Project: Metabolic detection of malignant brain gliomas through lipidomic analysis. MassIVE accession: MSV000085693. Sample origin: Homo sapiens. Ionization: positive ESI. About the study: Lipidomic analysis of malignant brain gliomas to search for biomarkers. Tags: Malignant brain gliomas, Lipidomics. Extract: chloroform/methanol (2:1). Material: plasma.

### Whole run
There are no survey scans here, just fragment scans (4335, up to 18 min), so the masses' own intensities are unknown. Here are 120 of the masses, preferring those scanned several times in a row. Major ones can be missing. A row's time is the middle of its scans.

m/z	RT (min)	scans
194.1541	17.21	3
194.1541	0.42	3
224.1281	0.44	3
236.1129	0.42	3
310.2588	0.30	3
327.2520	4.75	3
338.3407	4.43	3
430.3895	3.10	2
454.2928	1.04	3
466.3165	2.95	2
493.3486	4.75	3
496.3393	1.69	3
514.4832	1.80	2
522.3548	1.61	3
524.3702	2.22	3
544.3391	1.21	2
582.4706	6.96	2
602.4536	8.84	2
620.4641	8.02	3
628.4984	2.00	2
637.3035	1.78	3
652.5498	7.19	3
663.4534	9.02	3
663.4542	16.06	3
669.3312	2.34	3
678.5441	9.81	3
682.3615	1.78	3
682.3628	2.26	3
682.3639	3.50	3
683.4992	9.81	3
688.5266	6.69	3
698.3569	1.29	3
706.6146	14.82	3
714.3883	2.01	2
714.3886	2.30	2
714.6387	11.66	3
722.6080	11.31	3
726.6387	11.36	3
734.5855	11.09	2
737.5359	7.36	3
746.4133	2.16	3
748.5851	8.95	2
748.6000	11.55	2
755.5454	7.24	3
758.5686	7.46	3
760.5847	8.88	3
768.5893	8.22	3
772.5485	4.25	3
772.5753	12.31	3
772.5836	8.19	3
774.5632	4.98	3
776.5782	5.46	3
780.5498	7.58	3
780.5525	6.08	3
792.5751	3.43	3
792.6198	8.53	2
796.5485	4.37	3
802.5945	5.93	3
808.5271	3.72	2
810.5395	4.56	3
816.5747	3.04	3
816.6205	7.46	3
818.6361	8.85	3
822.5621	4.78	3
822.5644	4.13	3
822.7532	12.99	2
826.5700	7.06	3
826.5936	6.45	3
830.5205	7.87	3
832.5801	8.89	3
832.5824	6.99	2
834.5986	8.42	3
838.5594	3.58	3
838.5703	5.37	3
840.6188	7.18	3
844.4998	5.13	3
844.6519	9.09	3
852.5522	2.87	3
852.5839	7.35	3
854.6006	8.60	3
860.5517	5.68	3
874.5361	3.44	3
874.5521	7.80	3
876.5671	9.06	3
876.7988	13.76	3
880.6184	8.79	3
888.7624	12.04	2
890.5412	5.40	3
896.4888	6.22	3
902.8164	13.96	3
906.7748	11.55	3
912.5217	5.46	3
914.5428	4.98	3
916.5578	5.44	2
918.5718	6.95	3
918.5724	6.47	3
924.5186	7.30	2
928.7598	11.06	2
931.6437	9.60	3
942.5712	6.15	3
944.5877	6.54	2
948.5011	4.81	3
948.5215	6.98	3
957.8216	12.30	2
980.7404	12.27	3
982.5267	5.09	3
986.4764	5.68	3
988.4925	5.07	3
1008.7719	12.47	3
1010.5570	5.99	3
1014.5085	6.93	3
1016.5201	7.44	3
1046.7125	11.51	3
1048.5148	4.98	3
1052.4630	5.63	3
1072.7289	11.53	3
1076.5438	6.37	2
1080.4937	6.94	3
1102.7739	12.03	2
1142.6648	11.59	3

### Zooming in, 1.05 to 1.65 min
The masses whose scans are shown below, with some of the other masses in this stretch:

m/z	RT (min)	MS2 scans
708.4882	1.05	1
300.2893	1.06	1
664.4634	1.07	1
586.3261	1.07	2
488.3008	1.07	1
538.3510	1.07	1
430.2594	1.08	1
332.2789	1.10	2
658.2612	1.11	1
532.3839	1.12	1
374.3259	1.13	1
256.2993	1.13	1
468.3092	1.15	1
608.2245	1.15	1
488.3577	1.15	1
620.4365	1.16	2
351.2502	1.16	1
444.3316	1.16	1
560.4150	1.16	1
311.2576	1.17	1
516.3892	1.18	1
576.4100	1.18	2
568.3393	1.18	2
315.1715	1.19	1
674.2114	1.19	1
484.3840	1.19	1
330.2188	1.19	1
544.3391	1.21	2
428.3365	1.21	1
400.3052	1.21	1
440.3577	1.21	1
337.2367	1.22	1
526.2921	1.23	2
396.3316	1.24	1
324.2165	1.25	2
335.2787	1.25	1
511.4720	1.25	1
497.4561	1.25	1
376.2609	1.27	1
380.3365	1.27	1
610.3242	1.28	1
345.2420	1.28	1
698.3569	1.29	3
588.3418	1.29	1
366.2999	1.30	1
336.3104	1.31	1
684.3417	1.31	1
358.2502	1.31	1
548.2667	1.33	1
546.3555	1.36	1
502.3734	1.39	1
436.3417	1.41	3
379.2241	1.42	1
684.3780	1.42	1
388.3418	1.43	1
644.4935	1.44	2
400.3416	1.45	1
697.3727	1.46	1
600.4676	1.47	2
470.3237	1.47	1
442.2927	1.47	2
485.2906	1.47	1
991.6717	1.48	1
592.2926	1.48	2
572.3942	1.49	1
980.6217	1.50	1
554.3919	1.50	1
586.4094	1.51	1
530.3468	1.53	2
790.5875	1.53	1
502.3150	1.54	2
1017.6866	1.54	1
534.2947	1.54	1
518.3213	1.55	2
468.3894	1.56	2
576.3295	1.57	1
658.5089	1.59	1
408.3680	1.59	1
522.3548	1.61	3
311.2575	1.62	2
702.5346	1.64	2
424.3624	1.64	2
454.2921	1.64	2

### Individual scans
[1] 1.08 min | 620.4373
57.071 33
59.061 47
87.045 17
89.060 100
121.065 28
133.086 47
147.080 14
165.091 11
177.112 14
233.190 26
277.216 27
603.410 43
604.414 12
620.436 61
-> Ion C32H62NO10+, likely [M+NH4]+ of C32H58O10; structure open.
Peak formulas, by exact mass: m/z 57.071 C4H9+ | m/z 87.045 C4H7O2+ | m/z 89.060 C4H9O2+ | m/z 121.065 C8H9O+ | m/z 133.086 C6H13O3+ | m/z 147.080 C10H11O+ | m/z 165.091 C10H13O2+ | m/z 177.112 C8H17O4+ | m/z 233.190 C16H25O+ | m/z 277.216 C18H29O2+ | m/z 603.410 C32H59O10+ (loss of NH3) | m/z 620.436 C32H62NO10+ (precursor)

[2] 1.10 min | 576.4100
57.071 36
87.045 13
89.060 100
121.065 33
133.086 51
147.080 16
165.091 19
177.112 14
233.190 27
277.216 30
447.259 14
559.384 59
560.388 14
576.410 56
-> Ion formula C30H58NO9+; adduct and structure open.
Peak formulas, by exact mass: m/z 57.071 C4H9+ | m/z 87.045 C4H7O2+ | m/z 89.060 C4H9O2+ | m/z 121.065 C8H9O+ | m/z 133.086 C6H13O3+ | m/z 147.080 C10H11O+ | m/z 165.091 C10H13O2+ | m/z 177.112 C8H17O4+ | m/z 233.190 C16H25O+ | m/z 277.216 C18H29O2+ | m/z 447.259 C22H39O9+ | m/z 559.384 C30H55O9+ (loss of NH3) | m/z 576.410 C30H58NO9+ (precursor)

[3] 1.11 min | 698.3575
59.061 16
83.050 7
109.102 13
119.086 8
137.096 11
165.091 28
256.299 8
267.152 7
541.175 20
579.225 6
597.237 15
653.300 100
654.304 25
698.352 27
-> Precursor loses C2H7N to 653.300. Fragments with one fitting formula: 119.086 C9H11+, 109.102 C8H13+, 83.050 C5H7O+, 59.061 C2H7N2+.

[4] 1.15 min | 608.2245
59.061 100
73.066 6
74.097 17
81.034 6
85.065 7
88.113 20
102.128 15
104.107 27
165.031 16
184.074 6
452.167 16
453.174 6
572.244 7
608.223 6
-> Fragments with one fitting formula: 104.107 C5H14NO+, 102.128 C6H16N+, 88.113 C5H14N+, 81.034 C5H5O+, 74.097 C4H12N+, 73.066 C4H9O+, 59.061 C2H7N2+.

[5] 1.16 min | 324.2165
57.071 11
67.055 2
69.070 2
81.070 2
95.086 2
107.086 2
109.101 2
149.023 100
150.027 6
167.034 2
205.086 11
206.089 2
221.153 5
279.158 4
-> Tentatively 2-O-(3-methylbutyl) 1-O-pentyl benzene-1,2-dicarboxylate, CCCCCOC(=O)c1ccccc1C(=O)OCCC(C)C or a related isomer (C18H26O4, [M+NH4]+). Class: Benzene and substituted derivatives.
Peak formulas, by exact mass: m/z 57.071 C4H9+ | m/z 149.023 C8H5O3+ | m/z 221.153 C14H21O2+ | m/z 279.158 C16H23O4+ (loss of C2H7N)

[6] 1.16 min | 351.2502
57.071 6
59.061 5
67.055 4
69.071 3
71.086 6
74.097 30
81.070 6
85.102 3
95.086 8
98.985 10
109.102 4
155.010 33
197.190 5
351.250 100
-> Best ion formula, uncertain: C19H36NaO4+.

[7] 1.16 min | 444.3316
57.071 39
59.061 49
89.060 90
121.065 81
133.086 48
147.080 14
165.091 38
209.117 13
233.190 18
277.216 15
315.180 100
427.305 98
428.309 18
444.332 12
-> Ion formula C24H46NO6+; adduct and structure open. Class: Benzene and substituted derivatives.
Peak formulas, by exact mass: m/z 57.071 C4H9+ | m/z 121.065 C8H9O+ | m/z 147.080 C10H11O+ | m/z 165.091 C10H13O2+ | m/z 209.117 C12H17O3+ | m/z 233.190 C16H25O+ | m/z 315.180 C16H27O6+ | m/z 427.305 C24H43O6+ (loss of NH3) | m/z 444.332 C24H46NO6+ (precursor)

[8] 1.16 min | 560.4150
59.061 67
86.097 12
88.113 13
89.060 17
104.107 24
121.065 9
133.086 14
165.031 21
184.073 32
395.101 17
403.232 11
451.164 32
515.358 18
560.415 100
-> Precursor loses C2H7N to 515.358. Fragments with one fitting formula: 104.107 C5H14NO+, 89.060 C4H9O2+, 88.113 C5H14N+, 86.097 C5H12N+, 59.061 C2H7N2+.

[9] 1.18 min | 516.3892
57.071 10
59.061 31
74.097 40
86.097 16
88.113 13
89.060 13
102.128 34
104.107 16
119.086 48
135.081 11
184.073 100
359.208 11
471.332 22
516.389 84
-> Precursor loses C2H7N to 471.332. Fragments with one fitting formula: 119.086 C9H11+, 104.107 C5H14NO+, 102.128 C6H16N+, 89.060 C4H9O2+, 88.113 C5H14N+, 86.097 C5H12N+, 74.097 C4H12N+, 59.061 C2H7N2+, 57.071 C4H9+.

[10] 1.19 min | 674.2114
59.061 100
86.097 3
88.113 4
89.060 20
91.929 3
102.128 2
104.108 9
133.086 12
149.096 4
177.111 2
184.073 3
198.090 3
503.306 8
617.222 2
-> Fragments with one fitting formula: 104.108 C5H14NO+, 89.060 C4H9O2+, 59.061 C2H7N2+.

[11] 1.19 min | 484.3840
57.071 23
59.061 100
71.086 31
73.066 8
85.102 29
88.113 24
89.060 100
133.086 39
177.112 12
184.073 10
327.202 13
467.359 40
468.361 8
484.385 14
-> Ion formula C24H54NO8+; adduct and structure open. Class: Organooxygen compounds.
Peak formulas, by exact mass: m/z 57.071 C4H9+ | m/z 71.086 C5H11+ | m/z 73.066 C4H9O+ | m/z 85.102 C6H13+ | m/z 89.060 C4H9O2+ | m/z 133.086 C6H13O3+ | m/z 177.112 C8H17O4+ | m/z 327.202 C14H31O8+ | m/z 467.359 C24H51O8+ (loss of NH3) | m/z 484.385 C24H54NO8+ (precursor)

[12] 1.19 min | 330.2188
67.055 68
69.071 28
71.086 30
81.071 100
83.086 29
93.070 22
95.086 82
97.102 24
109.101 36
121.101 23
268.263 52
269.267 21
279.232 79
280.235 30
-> Fragments with one fitting formula: 121.101 C9H13+, 109.101 C8H13+, 97.102 C7H13+, 95.086 C7H11+, 93.070 C7H9+, 83.086 C6H11+, 81.071 C6H9+, 71.086 C5H11+, 69.071 C5H9+, 67.055 C5H7+.

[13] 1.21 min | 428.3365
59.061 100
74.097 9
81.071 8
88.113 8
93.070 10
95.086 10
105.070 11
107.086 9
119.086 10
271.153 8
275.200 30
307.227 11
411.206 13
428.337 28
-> Ion formula C24H46NO5+; adduct and structure open. A better scan would help confirm this. Some main peaks are unassigned, so the spectrum may be mixed.

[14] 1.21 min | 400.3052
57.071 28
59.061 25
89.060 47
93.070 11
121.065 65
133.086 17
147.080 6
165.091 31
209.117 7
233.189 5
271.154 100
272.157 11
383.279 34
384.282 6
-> Likely Triton X-45(n=4), CC(C)(C)CC(C)(C)c1ccc(OCCOCCOCCOCCO)cc1 (C22H38O5, [M+NH4]+). Class: Benzene and substituted derivatives.
Chance of each structure for C22H38O5 [M+NH4]+: Triton X-45(n=4), CC(C)(C)CC(C)(C)c1ccc(OCCOCCOCCOCCO)cc1: 0.78 | something else: 0.22
Peak formulas, by exact mass: m/z 57.071 C4H9+ (piece *C(C)(C)C) | m/z 93.070 C7H9+ | m/z 121.065 C8H9O+ | m/z 147.080 C10H11O+ | m/z 165.091 C10H13O2+ | m/z 209.117 C12H17O3+ | m/z 271.154 C14H23O5+ (piece *c1ccc(OCCOCCOCCOCCO)cc1) | m/z 383.279 C22H39O5+ (loss of NH3)

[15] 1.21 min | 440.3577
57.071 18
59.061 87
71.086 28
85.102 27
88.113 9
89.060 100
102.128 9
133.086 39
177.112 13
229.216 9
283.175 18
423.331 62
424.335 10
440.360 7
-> Tentatively CCCCCCCCCCOCCOCCOCCOCCOCCOCCO or a related isomer (C22H46O7, [M+NH4]+). Class: Organooxygen compounds.
Peak formulas, by exact mass: m/z 57.071 C4H9+ | m/z 71.086 C5H11+ | m/z 85.102 C6H13+ | m/z 89.060 C4H9O2+ | m/z 133.086 C6H13O3+ | m/z 177.112 C8H17O4+ | m/z 229.216 C14H29O2+ | m/z 283.175 C12H27O7+ | m/z 423.331 C22H47O7+ (loss of NH3) | m/z 440.360 C22H50NO7+ (precursor)

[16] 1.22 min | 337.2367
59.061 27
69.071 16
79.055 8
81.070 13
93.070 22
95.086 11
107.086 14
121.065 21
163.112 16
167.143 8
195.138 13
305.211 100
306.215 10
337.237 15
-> Ion C20H33O4+, likely [M+H]+ of C20H32O4; structure open.
Peak formulas, by exact mass: m/z 69.071 C5H9+ | m/z 79.055 C6H7+ | m/z 81.070 C6H9+ | m/z 93.070 C7H9+ | m/z 95.086 C7H11+ | m/z 107.086 C8H11+ | m/z 121.065 C8H9O+ | m/z 163.112 C11H15O+ | m/z 167.143 C11H19O+ | m/z 195.138 C12H19O2+ | m/z 305.211 C19H29O3+ (loss of CH4O) | m/z 337.237 C20H33O4+ (precursor)

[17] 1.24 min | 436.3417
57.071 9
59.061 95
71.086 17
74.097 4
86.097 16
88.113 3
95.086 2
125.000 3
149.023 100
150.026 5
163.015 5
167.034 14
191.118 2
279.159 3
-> Ion C26H46NO4+, likely [M+NH4]+ of C26H42O4; structure open. Class: Benzene and substituted derivatives.
Peak formulas, by exact mass: m/z 57.071 C4H9+ | m/z 71.086 C5H11+ | m/z 149.023 C8H5O3+ | m/z 167.034 C8H7O4+

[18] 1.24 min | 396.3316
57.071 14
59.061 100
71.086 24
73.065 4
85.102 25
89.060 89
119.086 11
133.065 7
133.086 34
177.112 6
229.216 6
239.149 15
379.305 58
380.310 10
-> Ion C20H46NO6+, likely [M+NH4]+ of C20H42O6; structure open. Class: Organooxygen compounds.
Chance of each structure for C20H42O6 [M+NH4]+: 2-[2-[2-[2-(2-decoxyethoxy)ethoxy]ethoxy]ethoxy]ethanol, CCCCCCCCCCOCCOCCOCCOCCOCCO: 0.52 | CCCCC(C)CCCCOCCOCCOCCOCCOCCO: 0.06 | CCCCCCC(C)CCOCCOCCOCCOCCOCCO: 0.05 | CC(C)CCCCCCCOCCOCCOCCOCCOCCO: 0.04 | CCCCCC(C)CCCOCCOCCOCCOCCOCCO: 0.04 | something else: 0.29
Peak formulas, by exact mass: m/z 57.071 C4H9+ | m/z 71.086 C5H11+ | m/z 85.102 C6H13+ | m/z 89.060 C4H9O2+ | m/z 119.086 C9H11+ | m/z 133.065 C9H9O+ | m/z 133.086 C6H13O3+ | m/z 177.112 C8H17O4+ | m/z 239.149 C10H23O6+ | m/z 379.305 C20H43O6+ (loss of NH3)

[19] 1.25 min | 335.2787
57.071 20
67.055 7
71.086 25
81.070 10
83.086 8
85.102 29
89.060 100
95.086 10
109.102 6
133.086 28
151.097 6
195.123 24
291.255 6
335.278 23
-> Tentatively 2-[2-[2-(2-decoxyethoxy)ethoxy]ethoxy]ethanol, CCCCCCCCCCOCCOCCOCCOCCO or a related isomer (C18H38O5, [M+H]+). Class: Organooxygen compounds.
Peak formulas, by exact mass: m/z 57.071 C4H9+ | m/z 67.055 C5H7+ | m/z 71.086 C5H11+ | m/z 81.070 C6H9+ | m/z 83.086 C6H11+ | m/z 85.102 C6H13+ | m/z 95.086 C7H11+ | m/z 109.102 C8H13+ | m/z 151.097 C6H15O4+ | m/z 195.123 C8H19O5+ | m/z 291.255 C16H35O4+ (loss of C2H4O) | m/z 335.278 C18H39O5+ (precursor)

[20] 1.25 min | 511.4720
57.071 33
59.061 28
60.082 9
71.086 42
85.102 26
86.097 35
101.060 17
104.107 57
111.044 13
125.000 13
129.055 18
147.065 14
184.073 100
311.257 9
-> Fragments with one fitting formula: 104.107 C5H14NO+, 86.097 C5H12N+, 85.102 C6H13+, 71.086 C5H11+, 60.082 C3H10N+, 59.061 C2H7N2+, 57.071 C4H9+.

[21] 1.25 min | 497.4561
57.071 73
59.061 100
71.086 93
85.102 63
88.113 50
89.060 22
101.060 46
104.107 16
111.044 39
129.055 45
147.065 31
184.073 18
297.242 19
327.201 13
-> Ion formula C31H61O4+; adduct and structure open. Class: Fatty Acyls.
Peak formulas, by exact mass: m/z 57.071 C4H9+ | m/z 71.086 C5H11+ | m/z 85.102 C6H13+ | m/z 101.060 C5H9O2+ | m/z 111.044 C6H7O2+ | m/z 129.055 C6H9O3+ | m/z 147.065 C6H11O4+ | m/z 297.242 C18H33O3+

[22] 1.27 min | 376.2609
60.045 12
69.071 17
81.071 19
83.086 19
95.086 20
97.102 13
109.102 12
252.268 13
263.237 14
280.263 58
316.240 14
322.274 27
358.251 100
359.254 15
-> Best ion formula, uncertain: C20H39ClNO3+.
Peak formulas, by exact mass: m/z 60.045 C2H6NO+ | m/z 69.071 C5H9+ | m/z 81.071 C6H9+ | m/z 83.086 C6H11+ | m/z 95.086 C7H11+ | m/z 97.102 C7H13+ | m/z 109.102 C8H13+ | m/z 252.268 C17H34N+ | m/z 263.237 C18H31O+ | m/z 280.263 C18H34NO+ (loss of C2H5ClO2) | m/z 316.240 C18H35ClNO+ (loss of C2H4O2) | m/z 322.274 C20H36NO2+ | m/z 358.251 C20H37ClNO2+ (loss of H2O)

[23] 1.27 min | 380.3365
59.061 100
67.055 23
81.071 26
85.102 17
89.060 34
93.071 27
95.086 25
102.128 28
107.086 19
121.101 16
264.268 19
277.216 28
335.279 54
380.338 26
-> Best ion formula, uncertain: C20H46NO5+. Class: Organooxygen compounds. A better scan would help confirm this.
Peak formulas, by exact mass: m/z 67.055 C5H7+ | m/z 81.071 C6H9+ | m/z 85.102 C6H13+ | m/z 93.071 C7H9+ | m/z 95.086 C7H11+ | m/z 107.086 C8H11+ | m/z 121.101 C9H13+ | m/z 264.268 C18H34N+ | m/z 335.279 C18H39O5+ (loss of C2H7N) | m/z 380.338 C20H46NO5+ (precursor)

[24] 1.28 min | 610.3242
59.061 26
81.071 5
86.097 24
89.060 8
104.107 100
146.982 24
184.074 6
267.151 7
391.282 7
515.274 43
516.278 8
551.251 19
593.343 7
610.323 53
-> Precursor loses C3H9N to 551.251. Fragments with one fitting formula: 104.107 C5H14NO+, 89.060 C4H9O2+, 86.097 C5H12N+, 81.071 C6H9+, 59.061 C2H7N2+.

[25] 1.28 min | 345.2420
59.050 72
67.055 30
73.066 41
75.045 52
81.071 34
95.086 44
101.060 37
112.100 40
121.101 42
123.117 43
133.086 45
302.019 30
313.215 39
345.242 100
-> Fragments with one fitting formula: 123.117 C9H15+, 121.101 C9H13+, 95.086 C7H11+, 81.071 C6H9+, 75.045 C3H7O2+, 73.066 C4H9O+, 67.055 C5H7+, 59.050 C3H7O+.

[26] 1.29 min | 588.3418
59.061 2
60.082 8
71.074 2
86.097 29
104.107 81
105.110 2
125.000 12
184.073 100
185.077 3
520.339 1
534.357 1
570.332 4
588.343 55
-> Fragments with one fitting formula: 104.107 C5H14NO+, 86.097 C5H12N+, 60.082 C3H10N+.

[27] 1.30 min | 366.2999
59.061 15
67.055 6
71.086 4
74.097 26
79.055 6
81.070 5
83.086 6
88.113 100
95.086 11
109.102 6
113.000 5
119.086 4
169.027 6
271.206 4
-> Best ion formula, uncertain: C22H40NO3+.
Peak formulas, by exact mass: m/z 67.055 C5H7+ | m/z 71.086 C5H11+ | m/z 74.097 C4H12N+ | m/z 79.055 C6H7+ | m/z 81.070 C6H9+ | m/z 83.086 C6H11+ | m/z 88.113 C5H14N+ | m/z 95.086 C7H11+ | m/z 109.102 C8H13+ | m/z 119.086 C9H11+ | m/z 271.206 C19H27O+

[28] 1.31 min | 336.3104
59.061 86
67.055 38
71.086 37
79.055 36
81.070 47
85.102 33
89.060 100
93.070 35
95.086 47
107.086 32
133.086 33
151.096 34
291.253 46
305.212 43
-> Tentatively Triethylene Glycol Monododecyl Ether, CCCCCCCCCCCCOCCOCCOCCO or a related isomer (C18H38O4, [M+NH4]+).
Peak formulas, by exact mass: m/z 67.055 C5H7+ | m/z 71.086 C5H11+ | m/z 79.055 C6H7+ | m/z 81.070 C6H9+ | m/z 85.102 C6H13+ | m/z 93.070 C7H9+ | m/z 95.086 C7H11+ | m/z 107.086 C8H11+ | m/z 151.096 C6H15O4+ | m/z 291.253 C16H35O4+ (loss of C2H7N)

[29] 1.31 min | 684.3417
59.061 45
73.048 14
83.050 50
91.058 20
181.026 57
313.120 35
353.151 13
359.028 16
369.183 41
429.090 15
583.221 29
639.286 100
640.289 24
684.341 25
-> Precursor loses C2H7N to 639.286. Fragments with one fitting formula: 83.050 C5H7O+, 59.061 C2H7N2+.

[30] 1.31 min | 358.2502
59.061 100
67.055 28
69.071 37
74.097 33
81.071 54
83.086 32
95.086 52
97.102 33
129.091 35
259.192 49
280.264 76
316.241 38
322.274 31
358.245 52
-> Precursor loses HCl to 322.274, C2H2O to 316.241. Fragments with one fitting formula: 97.102 C7H13+, 95.086 C7H11+, 83.086 C6H11+, 81.071 C6H9+, 74.097 C4H12N+, 69.071 C5H9+, 67.055 C5H7+, 59.061 C2H7N2+.

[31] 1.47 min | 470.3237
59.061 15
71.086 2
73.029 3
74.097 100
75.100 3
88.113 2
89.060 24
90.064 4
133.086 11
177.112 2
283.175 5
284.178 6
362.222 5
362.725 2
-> Fragments with one fitting formula: 89.060 C4H9O2+, 74.097 C4H12N+, 59.061 C2H7N2+.

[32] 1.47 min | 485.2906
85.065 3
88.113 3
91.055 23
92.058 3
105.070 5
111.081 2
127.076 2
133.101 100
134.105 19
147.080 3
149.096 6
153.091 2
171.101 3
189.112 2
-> [M+H]+ of C29H40O6; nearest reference CCCc1ccc(C2OC(C(O)CO)C3OC(c4ccc(CCC)cc4)OC(CCC)C3O2)cc1, or a close isomer. Belongs to Benzenoids / Benzene and substituted derivatives.
Peak formulas, by exact mass: m/z 91.055 C7H7+ | m/z 105.070 C8H9+ | m/z 111.081 C7H11O+ | m/z 133.101 C10H13+ | m/z 147.080 C10H11O+ | m/z 149.096 C10H13O+ | m/z 153.091 C9H13O2+

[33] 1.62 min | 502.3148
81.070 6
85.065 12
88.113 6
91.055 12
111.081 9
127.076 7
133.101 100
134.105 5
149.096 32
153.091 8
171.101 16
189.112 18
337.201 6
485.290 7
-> Appears at about the same time as scan 32, and together they fit one molecule, C29H40O6, as [M+H]+ there and [M+NH4]+ here. That would make the ion C29H44NO6+.
Peak formulas, by exact mass: m/z 81.070 C6H9+ | m/z 85.065 C5H9O+ | m/z 91.055 C7H7+ | m/z 111.081 C7H11O+ | m/z 127.076 C7H11O2+ | m/z 133.101 C10H13+ | m/z 149.096 C10H13O+ | m/z 153.091 C9H13O2+ | m/z 171.101 C9H15O3+ | m/z 189.112 C9H17O4+ | m/z 337.201 C19H29O5+ | m/z 485.290 C29H41O6+ (loss of NH3)

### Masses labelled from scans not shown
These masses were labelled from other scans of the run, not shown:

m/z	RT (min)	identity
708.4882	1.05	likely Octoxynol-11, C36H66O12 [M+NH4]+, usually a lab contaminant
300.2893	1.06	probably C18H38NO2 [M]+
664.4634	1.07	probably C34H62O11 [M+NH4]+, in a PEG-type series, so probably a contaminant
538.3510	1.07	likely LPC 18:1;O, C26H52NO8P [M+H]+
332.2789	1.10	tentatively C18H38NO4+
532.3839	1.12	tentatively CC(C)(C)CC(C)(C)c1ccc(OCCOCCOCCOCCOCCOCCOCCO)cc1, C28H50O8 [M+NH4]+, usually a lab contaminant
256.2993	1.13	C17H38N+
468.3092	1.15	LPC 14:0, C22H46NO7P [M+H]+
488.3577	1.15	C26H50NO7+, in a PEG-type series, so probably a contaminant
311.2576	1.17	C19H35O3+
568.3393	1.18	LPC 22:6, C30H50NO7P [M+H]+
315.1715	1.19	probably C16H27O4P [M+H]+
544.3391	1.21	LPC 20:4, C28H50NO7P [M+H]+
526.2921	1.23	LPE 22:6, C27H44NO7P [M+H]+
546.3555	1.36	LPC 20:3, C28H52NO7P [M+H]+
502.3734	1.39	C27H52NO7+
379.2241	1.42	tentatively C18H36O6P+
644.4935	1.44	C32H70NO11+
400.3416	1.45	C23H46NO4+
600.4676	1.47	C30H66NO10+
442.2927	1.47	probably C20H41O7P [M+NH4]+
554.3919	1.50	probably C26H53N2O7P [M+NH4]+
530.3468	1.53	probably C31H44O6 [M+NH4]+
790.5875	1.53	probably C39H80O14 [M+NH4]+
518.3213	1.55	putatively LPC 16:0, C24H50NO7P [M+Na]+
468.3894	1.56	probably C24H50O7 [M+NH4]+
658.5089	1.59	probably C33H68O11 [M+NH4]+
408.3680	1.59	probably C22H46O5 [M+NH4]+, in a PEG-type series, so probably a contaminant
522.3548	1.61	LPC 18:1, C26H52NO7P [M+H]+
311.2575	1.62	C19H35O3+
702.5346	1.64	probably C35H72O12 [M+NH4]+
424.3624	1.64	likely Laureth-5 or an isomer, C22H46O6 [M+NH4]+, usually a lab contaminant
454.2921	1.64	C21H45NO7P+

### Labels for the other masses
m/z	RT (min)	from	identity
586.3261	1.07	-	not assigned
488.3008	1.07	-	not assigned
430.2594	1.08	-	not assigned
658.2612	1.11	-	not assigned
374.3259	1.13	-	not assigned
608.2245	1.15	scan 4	not assigned
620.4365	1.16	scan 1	probably C32H58O10 [M+NH4]+, in a PEG-type series, so probably a contaminant
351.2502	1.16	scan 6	tentatively C19H36NaO4+
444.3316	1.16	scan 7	C24H46NO6+
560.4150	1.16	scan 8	not assigned
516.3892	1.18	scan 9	not assigned
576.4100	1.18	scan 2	C30H58NO9+, in a PEG-type series, so probably a contaminant
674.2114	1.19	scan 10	not assigned
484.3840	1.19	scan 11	C24H54NO8+
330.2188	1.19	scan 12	not assigned
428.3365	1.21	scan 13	probably C24H46NO5+ (the spectrum may be mixed)
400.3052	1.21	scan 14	likely Triton X-45(n=4), C22H38O5 [M+NH4]+, usually a lab contaminant
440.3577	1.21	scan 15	tentatively CCCCCCCCCCOCCOCCOCCOCCOCCOCCO or an isomer, C22H46O7 [M+NH4]+, usually a lab contaminant
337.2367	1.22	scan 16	probably C20H32O4 [M+H]+
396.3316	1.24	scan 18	probably C20H42O6 [M+NH4]+
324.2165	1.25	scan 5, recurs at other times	tentatively 2-O-(3-methylbutyl) 1-O-pentyl benzene-1,2-dicarboxylate or an isomer, C18H26O4 [M+NH4]+, usually a lab contaminant (perhaps background, or a peak's tail)
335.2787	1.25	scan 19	tentatively 2-[2-[2-(2-decoxyethoxy)ethoxy]ethoxy]ethanol or an isomer, C18H38O5 [M+H]+, usually a lab contaminant
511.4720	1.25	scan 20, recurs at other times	not assigned (perhaps background, or a peak's tail)
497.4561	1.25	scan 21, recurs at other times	C31H61O4+ (perhaps background, or a peak's tail)
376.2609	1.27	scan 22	tentatively C20H39ClNO3+
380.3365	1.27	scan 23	tentatively C20H46NO5+
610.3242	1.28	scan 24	not assigned
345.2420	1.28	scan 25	not assigned
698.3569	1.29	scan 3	not assigned
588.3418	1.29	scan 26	not assigned
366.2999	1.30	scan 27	tentatively C22H40NO3+
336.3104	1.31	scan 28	tentatively Triethylene Glycol Monododecyl Ether or an isomer, C18H38O4 [M+NH4]+, usually a lab contaminant
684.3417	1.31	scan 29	not assigned
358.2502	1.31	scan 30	not assigned
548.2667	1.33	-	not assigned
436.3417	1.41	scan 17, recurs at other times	probably C26H42O4 [M+NH4]+ (perhaps background, or a peak's tail)
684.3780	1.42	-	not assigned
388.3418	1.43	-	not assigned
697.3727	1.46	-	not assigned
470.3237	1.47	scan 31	not assigned
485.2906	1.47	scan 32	tentatively CCCc1ccc(C2OC(C(O)CO)C3OC(c4ccc(CCC)cc4)OC(CCC)C3O2)cc1 or an isomer, C29H40O6 [M+H]+
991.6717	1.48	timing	probably [2M+H]+ of the molecule that gives 518.3213 (putatively LPC 16:0)
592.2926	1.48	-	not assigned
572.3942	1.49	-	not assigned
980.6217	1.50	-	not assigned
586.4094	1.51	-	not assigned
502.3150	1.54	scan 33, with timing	probably [M+NH4]+ of the molecule that gives 485.2906 (C29H40O6)
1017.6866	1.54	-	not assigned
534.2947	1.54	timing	probably [M+K]+ of the molecule that gives 518.3213 (putatively LPC 16:0)
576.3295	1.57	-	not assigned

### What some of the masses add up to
- At 1.47 min, 2 masses probably come from one molecule, tentatively CCCc1ccc(C2OC(C(O)CO)C3OC(c4ccc(CCC)cc4)OC(CCC)C3O2)cc1 or an isomer (C29H40O6): 485.2906 [M+H]+ and 502.3150 [M+NH4]+.
- At 1.55 min, 3 masses probably come from one molecule, putatively LPC 16:0 (C24H50NO7P): 518.3213 [M+Na]+, 534.2947 [M+K]+ and 991.6717 [2M+H]+.